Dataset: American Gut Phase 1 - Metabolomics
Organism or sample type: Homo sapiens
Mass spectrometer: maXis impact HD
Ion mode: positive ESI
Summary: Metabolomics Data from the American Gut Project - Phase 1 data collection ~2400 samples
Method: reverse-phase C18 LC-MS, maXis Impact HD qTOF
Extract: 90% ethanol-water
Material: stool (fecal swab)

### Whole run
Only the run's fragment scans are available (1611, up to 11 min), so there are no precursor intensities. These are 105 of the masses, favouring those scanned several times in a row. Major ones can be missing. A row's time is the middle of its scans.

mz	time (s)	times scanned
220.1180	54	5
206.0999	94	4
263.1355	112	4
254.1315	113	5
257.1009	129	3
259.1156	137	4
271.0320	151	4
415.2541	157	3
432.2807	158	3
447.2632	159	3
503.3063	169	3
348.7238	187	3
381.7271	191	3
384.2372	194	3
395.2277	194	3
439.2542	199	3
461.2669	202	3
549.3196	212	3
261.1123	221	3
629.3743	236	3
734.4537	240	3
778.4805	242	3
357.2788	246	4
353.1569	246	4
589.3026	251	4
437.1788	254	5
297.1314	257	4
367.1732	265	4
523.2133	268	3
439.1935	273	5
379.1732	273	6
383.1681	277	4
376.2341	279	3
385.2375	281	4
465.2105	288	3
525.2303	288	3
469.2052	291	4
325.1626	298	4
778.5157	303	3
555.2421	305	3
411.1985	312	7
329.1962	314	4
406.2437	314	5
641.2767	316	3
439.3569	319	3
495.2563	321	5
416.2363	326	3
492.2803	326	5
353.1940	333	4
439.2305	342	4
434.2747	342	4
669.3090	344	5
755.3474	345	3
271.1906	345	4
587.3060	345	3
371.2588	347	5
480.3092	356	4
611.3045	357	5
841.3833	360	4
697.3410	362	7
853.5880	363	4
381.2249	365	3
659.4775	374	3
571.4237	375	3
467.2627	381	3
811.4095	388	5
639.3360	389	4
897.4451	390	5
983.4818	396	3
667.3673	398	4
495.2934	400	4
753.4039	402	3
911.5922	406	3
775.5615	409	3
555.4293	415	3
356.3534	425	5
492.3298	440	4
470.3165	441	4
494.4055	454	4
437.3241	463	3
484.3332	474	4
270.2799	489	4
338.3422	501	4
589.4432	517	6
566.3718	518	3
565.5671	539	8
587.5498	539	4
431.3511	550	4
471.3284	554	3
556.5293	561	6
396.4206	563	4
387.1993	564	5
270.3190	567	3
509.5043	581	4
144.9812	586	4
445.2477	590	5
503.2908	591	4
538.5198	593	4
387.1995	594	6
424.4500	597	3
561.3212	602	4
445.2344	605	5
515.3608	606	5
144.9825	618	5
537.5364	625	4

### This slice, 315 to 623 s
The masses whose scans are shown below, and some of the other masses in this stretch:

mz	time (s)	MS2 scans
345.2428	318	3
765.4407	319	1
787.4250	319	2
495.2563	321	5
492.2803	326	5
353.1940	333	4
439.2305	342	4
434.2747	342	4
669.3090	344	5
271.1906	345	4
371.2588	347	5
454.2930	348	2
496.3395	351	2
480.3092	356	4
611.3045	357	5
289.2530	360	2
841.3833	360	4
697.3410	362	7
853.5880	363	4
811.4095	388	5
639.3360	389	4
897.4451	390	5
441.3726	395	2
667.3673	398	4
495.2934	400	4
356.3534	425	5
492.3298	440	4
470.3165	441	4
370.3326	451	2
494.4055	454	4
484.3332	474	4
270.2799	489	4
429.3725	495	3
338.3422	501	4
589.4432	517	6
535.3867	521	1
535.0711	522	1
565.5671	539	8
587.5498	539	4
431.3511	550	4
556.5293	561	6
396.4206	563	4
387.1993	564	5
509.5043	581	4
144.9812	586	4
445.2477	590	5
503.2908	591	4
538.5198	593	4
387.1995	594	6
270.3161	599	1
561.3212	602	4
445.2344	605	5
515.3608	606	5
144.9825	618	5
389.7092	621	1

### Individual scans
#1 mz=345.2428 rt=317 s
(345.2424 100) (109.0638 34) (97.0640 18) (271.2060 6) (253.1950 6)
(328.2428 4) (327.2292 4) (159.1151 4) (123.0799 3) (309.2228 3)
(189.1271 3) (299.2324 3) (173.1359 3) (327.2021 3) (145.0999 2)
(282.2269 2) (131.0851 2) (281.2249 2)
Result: The ion is C22H33O3+. Class: Steroids and steroid derivatives.
Fragment ions: m/z 345.2424 precursor; m/z 327.2292 C22H31O2+ loss of H2O; m/z 281.2249 C21H29+ loss of CH2O2 + H2O; m/z 271.2060 C19H27O+ loss of C3H6O2; m/z 253.1950 C19H25+ loss of C3H8O3; m/z 189.1271 C13H17O+; m/z 145.0999 C11H13+; m/z 131.0851 C10H11+; m/z 123.0799 C8H11O+; m/z 109.0638 C7H9O+; m/z 97.0640 C6H9O+

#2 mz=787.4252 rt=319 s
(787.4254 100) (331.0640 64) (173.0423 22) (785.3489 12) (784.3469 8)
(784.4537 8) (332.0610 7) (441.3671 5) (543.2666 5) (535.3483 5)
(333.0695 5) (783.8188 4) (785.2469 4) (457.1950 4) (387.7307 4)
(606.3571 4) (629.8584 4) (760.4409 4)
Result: The ion is C41H64NaO13+.
Fragment ions: m/z 787.4254 precursor; m/z 535.3483 C27H51O10+; m/z 441.3671 C28H50NaO2+; m/z 173.0423 C5H10NaO5+
Structure candidates for C41H64O13 [M+Na]+, most likely first: 14% Momordin Ic, CC1(C)CCC2(C(=O)O)CCC3(C)C(=CCC4C5(C)CCC(OC6OC(C(=O)O)C(O)C(OC7OCC(O)C(O)C7O)C6O)C(C)(C)C5CCC43C)C2C1; 13% Narcissiflorine, CC1(C)CCC2(C(=O)O)CCC3(C)C(=CCC4C5(C)CCC(OC6OC(C(=O)O)C(OC7OC(CO)C(O)C7O)C(O)C6O)C(C)(C)C5CCC43C)C2C1; 73% none of these

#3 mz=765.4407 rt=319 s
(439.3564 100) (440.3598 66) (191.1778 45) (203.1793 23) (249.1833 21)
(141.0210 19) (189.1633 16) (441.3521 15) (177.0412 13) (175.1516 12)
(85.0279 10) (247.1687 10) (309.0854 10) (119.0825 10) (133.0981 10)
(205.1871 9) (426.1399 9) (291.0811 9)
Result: Ion C41H65O13+, likely [M+H]+ of C41H64O13; structure open. Class: Prenol lipids.
Fragment ions: m/z 439.3564 C30H47O2+; m/z 249.1833 C16H25O2+; m/z 247.1687 C16H23O2+; m/z 203.1793 C15H23+; m/z 189.1633 C14H21+; m/z 85.0279 C4H5O2+
Structure candidates for C41H64O13 [M+H]+, most likely first: 29% Momordin Ic, CC1(C)CCC2(C(=O)O)CCC3(C)C(=CCC4C5(C)CCC(OC6OC(C(=O)O)C(O)C(OC7OCC(O)C(O)C7O)C6O)C(C)(C)C5CCC43C)C2C1; 25% Narcissiflorine, CC1(C)CCC2(C(=O)O)CCC3(C)C(=CCC4C5(C)CCC(OC6OC(C(=O)O)C(OC7OC(CO)C(O)C7O)C(O)C6O)C(C)(C)C5CCC43C)C2C1; 46% none of these

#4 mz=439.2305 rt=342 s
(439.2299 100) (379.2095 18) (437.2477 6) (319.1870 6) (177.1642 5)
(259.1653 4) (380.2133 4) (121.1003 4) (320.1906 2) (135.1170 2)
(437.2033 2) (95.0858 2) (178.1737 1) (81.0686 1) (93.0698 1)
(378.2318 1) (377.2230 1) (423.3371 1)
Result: Ion C21H36NaO8+, likely [M+Na]+ of C21H36O8; structure open. Class: Carboxylic acids and derivatives.
Fragment ions: m/z 439.2299 precursor; m/z 379.2095 C19H32NaO6+ loss of C2H4O2; m/z 319.1870 C17H28NaO4+; m/z 259.1653 C15H24NaO2+; m/z 177.1642 C13H21+; m/z 135.1170 C10H15+; m/z 121.1003 C9H13+; m/z 95.0858 C7H11+; m/z 93.0698 C7H9+

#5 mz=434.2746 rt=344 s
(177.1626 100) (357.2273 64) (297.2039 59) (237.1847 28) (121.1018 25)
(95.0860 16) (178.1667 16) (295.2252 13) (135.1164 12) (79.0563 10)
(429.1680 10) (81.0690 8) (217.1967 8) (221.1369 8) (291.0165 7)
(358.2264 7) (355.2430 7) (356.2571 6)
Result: Appears at about the same time as scan 4, and together they fit one molecule, C21H36O8, as [M+Na]+ there and [M+NH4]+ here. So this ion is probably C21H40NO8+.
Fragment ions: m/z 357.2273 C19H33O6+ loss of C2H7NO2; m/z 297.2039 C17H29O4+; m/z 295.2252 C18H31O3+; m/z 237.1847 C15H25O2+; m/z 221.1369 C10H21O5+; m/z 177.1626 C13H21+; m/z 135.1164 C10H15+; m/z 121.1018 C9H13+; m/z 95.0860 C7H11+; m/z 81.0690 C6H9+
Structure candidates for C21H36O8 [M+NH4]+, most likely first: 7% [7-acetyloxy-4,4-bis(3-acetyloxypropyl)heptyl] acetate, CC(=O)OCCCC(CCCOC(C)=O)(CCCOC(C)=O)CCCOC(C)=O; 5% [(2S,3S,4R)-2,3,4-triacetyloxytridecyl] acetate, CCCCCCCCCC(OC(C)=O)C(OC(C)=O)C(COC(C)=O)OC(C)=O; 88% none of these

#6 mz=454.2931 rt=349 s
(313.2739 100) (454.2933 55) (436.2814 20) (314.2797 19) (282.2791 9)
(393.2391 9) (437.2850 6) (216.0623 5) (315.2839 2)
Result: [M+H]+ of LPE 16:0, C21H44NO7P (rule-based lipid annotation). The spectrum gives chain length, not branching or attachment site.
Fragment ions: m/z 454.2933 precursor; m/z 436.2814 C21H43NO6P+ loss of H2O; m/z 393.2391 C19H38O6P+ loss of C2H7NO; m/z 313.2739 C19H37O3+; m/z 282.2791 C18H36NO+; m/z 216.0623 C5H15NO6P+

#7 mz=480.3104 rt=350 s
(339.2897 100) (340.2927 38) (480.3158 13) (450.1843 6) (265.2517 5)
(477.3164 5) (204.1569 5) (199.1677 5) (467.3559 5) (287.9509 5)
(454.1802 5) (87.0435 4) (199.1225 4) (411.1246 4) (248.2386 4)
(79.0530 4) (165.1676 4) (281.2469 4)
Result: LPE 18:1, C23H46NO7P, [M+H]+; lysophosphatidylethanolamine by its class-specific fragments. Double-bond position and branching are not determined.
Fragment ions: m/z 339.2897 C21H39O3+; m/z 265.2517 C18H33O+; m/z 199.1677 C12H23O2+; m/z 87.0435 C4H7O2+

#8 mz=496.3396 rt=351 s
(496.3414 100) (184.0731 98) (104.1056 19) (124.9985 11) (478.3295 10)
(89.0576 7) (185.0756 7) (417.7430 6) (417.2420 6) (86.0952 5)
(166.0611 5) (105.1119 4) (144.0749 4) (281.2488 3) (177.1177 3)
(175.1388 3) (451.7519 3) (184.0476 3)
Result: Fragments are those of a lysophosphatidylcholine. Mass fits LPC 16:0, C24H50NO7P, as [M+H]+.
Fragment ions: m/z 496.3414 precursor; m/z 478.3295 C24H49NO6P+ loss of H2O; m/z 184.0731 C5H15NO4P+; m/z 86.0952 C5H12N+

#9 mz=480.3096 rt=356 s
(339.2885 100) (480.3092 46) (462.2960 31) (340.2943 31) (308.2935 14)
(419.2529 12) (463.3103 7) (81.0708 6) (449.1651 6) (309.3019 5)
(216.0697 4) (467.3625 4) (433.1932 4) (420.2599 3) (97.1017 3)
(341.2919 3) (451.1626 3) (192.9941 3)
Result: Lipid: LPE 18:1 (C23H46NO7P, [M+H]+). Double-bond position and branching are not determined.
Fragment ions: m/z 480.3092 precursor; m/z 462.2960 C23H45NO6P+ loss of H2O; m/z 419.2529 C21H40O6P+ loss of C2H7NO; m/z 339.2885 C21H39O3+; m/z 308.2935 C20H38NO+

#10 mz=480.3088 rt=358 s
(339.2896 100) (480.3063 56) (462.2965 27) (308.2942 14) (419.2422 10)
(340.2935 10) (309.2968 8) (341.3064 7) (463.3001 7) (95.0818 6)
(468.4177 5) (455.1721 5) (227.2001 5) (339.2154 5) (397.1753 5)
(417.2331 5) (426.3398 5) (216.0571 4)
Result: Fragments are those of a lysophosphatidylethanolamine. Mass fits LPE 18:1, C23H46NO7P, as [M+H]+.
Fragment ions: m/z 480.3063 precursor; m/z 462.2965 C23H45NO6P+ loss of H2O; m/z 341.3064 C21H41O3+; m/z 339.2896 C21H39O3+; m/z 308.2942 C20H38NO+; m/z 227.2001 C14H27O2+

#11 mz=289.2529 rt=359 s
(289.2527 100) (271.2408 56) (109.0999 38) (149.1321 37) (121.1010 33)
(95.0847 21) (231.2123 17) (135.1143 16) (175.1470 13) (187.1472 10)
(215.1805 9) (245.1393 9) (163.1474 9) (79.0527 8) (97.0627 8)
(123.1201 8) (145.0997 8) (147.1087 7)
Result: The ion is C20H33O+.
Fragment ions: m/z 289.2527 precursor; m/z 271.2408 C20H31+ loss of H2O; m/z 187.1472 C14H19+; m/z 175.1470 C13H19+; m/z 163.1474 C12H19+; m/z 149.1321 C11H17+; m/z 121.1010 C9H13+; m/z 95.0847 C7H11+

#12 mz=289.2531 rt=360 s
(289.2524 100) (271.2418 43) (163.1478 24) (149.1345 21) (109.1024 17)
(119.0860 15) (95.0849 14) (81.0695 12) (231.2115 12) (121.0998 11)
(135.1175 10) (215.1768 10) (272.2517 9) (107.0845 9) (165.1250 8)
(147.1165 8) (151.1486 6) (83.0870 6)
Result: The ion is C20H33O+.
Fragment ions: m/z 289.2524 precursor; m/z 271.2418 C20H31+ loss of H2O; m/z 231.2115 C17H27+ loss of C3H6O; m/z 163.1478 C12H19+; m/z 151.1486 C11H19+; m/z 147.1165 C11H15+; m/z 135.1175 C10H15+; m/z 119.0860 C9H11+; m/z 107.0845 C8H11+; m/z 95.0849 C7H11+; m/z 81.0695 C6H9+

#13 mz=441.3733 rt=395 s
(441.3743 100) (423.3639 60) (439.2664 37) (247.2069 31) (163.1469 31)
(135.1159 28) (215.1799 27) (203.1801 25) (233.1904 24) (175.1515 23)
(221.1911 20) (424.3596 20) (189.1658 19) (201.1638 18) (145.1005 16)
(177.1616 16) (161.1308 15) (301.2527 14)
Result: The ion is C30H49O2+. Class: Prenol lipids.
Fragment ions: m/z 441.3743 precursor; m/z 423.3639 C30H47O+ loss of H2O; m/z 301.2527 C21H33O+; m/z 233.1904 C16H25O+; m/z 215.1799 C16H23+; m/z 203.1801 C15H23+; m/z 201.1638 C15H21+; m/z 163.1469 C12H19+; m/z 145.1005 C11H13+; m/z 135.1159 C10H15+

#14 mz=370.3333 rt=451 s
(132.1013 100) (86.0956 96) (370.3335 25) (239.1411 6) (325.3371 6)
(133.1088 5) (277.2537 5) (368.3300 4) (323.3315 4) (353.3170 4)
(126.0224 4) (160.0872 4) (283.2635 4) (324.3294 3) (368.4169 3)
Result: Ion C22H44NO3+, likely [M+H]+ of C22H43NO3; structure open. Class: Carboxylic acids and derivatives.
Fragment ions: m/z 277.2537 C19H33O+; m/z 132.1013 C6H14NO2+; m/z 86.0956 C5H12N+

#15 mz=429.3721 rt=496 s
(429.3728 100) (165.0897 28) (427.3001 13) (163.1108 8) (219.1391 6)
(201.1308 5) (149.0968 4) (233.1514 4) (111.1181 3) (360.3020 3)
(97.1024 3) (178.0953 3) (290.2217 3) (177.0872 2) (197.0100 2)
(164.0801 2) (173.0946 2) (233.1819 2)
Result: The ion is C29H49O2+.
Fragment ions: m/z 429.3728 precursor; m/z 165.0897 C10H13O2+; m/z 163.1108 C11H15O+; m/z 149.0968 C10H13O+

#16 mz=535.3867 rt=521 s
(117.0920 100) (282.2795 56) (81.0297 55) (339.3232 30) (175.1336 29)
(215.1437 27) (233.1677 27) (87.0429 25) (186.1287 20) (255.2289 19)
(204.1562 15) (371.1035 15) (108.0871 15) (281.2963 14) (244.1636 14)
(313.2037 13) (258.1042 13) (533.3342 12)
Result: Low-mass fragments fit 87.0429 C4H7O2+. No confident formula. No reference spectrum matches.

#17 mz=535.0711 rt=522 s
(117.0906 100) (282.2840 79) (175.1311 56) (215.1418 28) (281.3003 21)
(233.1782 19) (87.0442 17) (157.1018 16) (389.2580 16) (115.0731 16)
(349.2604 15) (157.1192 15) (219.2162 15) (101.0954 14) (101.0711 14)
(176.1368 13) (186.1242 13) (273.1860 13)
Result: Low-mass fragments fit 157.1018 C12H13+, 101.0711 C4H9N2O+, 87.0442 C4H7O2+. No confident formula. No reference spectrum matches.

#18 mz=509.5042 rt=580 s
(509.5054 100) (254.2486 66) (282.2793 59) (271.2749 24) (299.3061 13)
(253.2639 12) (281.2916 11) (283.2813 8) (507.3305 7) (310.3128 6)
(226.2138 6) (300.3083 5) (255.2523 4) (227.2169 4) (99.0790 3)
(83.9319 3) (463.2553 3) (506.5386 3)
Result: Ion C32H65N2O2+, likely [M+H]+ of C32H64N2O2; structure open. Class: Fatty Acyls.
Fragment ions: m/z 509.5054 precursor; m/z 299.3061 C18H39N2O+; m/z 282.2793 C18H36NO+; m/z 271.2749 C16H35N2O+; m/z 254.2486 C16H32NO+; m/z 253.2639 C16H33N2+
Structure candidates for C32H64N2O2 [M+H]+, most likely first: 50% N-[2-(tetradecanoylamino)ethyl]hexadecanamide, CCCCCCCCCCCCCCCC(=O)NCCNC(=O)CCCCCCCCCCCCC; 50% none of these

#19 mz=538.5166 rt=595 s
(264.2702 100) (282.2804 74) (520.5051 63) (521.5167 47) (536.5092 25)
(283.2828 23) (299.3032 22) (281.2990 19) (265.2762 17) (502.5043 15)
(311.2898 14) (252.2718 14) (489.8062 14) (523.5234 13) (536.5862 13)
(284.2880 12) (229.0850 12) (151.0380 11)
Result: [M+H]+ of Cer 18:1;O2/16:0, C34H67NO3 (rule-based lipid annotation).
Fragment ions: m/z 520.5051 C34H66NO2+ loss of H2O; m/z 282.2804 C18H36NO+

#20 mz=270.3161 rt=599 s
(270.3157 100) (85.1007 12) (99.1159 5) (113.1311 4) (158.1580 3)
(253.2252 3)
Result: The ion is C18H40N+. Class: Organonitrogen compounds.
Fragment ions: m/z 270.3157 precursor; m/z 99.1159 C7H15+; m/z 85.1007 C6H13+

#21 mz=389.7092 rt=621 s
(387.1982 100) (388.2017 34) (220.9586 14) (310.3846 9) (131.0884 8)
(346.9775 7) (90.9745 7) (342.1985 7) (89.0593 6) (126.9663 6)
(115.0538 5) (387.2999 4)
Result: Low-mass fragments fit 115.0538 C9H7+, 89.0593 C4H9O2+. No confident formula. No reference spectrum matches.

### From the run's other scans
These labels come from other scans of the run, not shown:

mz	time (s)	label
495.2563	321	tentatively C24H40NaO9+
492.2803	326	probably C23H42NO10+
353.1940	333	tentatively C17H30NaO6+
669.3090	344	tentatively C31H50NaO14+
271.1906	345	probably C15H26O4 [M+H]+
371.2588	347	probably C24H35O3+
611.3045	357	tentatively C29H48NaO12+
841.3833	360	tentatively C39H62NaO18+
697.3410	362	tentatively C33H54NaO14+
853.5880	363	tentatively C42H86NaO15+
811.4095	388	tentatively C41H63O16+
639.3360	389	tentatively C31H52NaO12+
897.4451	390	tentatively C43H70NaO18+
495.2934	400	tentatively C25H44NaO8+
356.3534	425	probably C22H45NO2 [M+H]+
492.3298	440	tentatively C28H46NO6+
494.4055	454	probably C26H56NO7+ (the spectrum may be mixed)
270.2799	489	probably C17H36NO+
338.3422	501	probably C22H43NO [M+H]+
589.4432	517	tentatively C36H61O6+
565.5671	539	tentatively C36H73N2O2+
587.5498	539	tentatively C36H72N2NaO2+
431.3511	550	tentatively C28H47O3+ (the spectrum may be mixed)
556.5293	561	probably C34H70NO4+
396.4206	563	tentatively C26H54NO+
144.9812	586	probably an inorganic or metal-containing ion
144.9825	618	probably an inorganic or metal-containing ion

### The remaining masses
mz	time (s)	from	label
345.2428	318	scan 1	C22H33O3+
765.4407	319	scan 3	probably C41H64O13 [M+H]+
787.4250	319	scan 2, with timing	probably [M+Na]+ of the molecule that gives 765.4407 (C41H64O13)
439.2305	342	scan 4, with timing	probably [M+Na]+ of the molecule that gives 434.2747 (C21H36O8)
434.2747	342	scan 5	probably C21H36O8 [M+NH4]+
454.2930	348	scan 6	LPE 16:0, C21H44NO7P [M+H]+
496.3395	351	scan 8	LPC 16:0, C24H50NO7P [M+H]+
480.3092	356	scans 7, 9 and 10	LPE 18:1, C23H46NO7P [M+H]+
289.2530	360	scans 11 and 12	C20H33O+
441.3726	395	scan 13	C30H49O2+
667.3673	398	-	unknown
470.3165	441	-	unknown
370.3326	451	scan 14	probably C22H43NO3 [M+H]+
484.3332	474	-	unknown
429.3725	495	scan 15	C29H49O2+
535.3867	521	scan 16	unknown
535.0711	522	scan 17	unknown
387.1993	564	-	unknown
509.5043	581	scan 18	probably C32H64N2O2 [M+H]+
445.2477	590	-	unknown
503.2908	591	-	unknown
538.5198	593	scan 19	Cer 18:1;O2/16:0, C34H67NO3 [M+H]+
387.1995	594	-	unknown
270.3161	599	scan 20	C18H40N+
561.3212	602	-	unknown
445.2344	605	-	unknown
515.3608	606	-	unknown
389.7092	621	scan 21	unknown

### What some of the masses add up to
- At 319 s, 2 masses probably come from one molecule, C41H64O13: 765.4407 [M+H]+ and 787.4250 [M+Na]+.
- At 342 s, 2 masses probably come from one molecule, C21H36O8: 434.2747 [M+NH4]+ and 439.2305 [M+Na]+.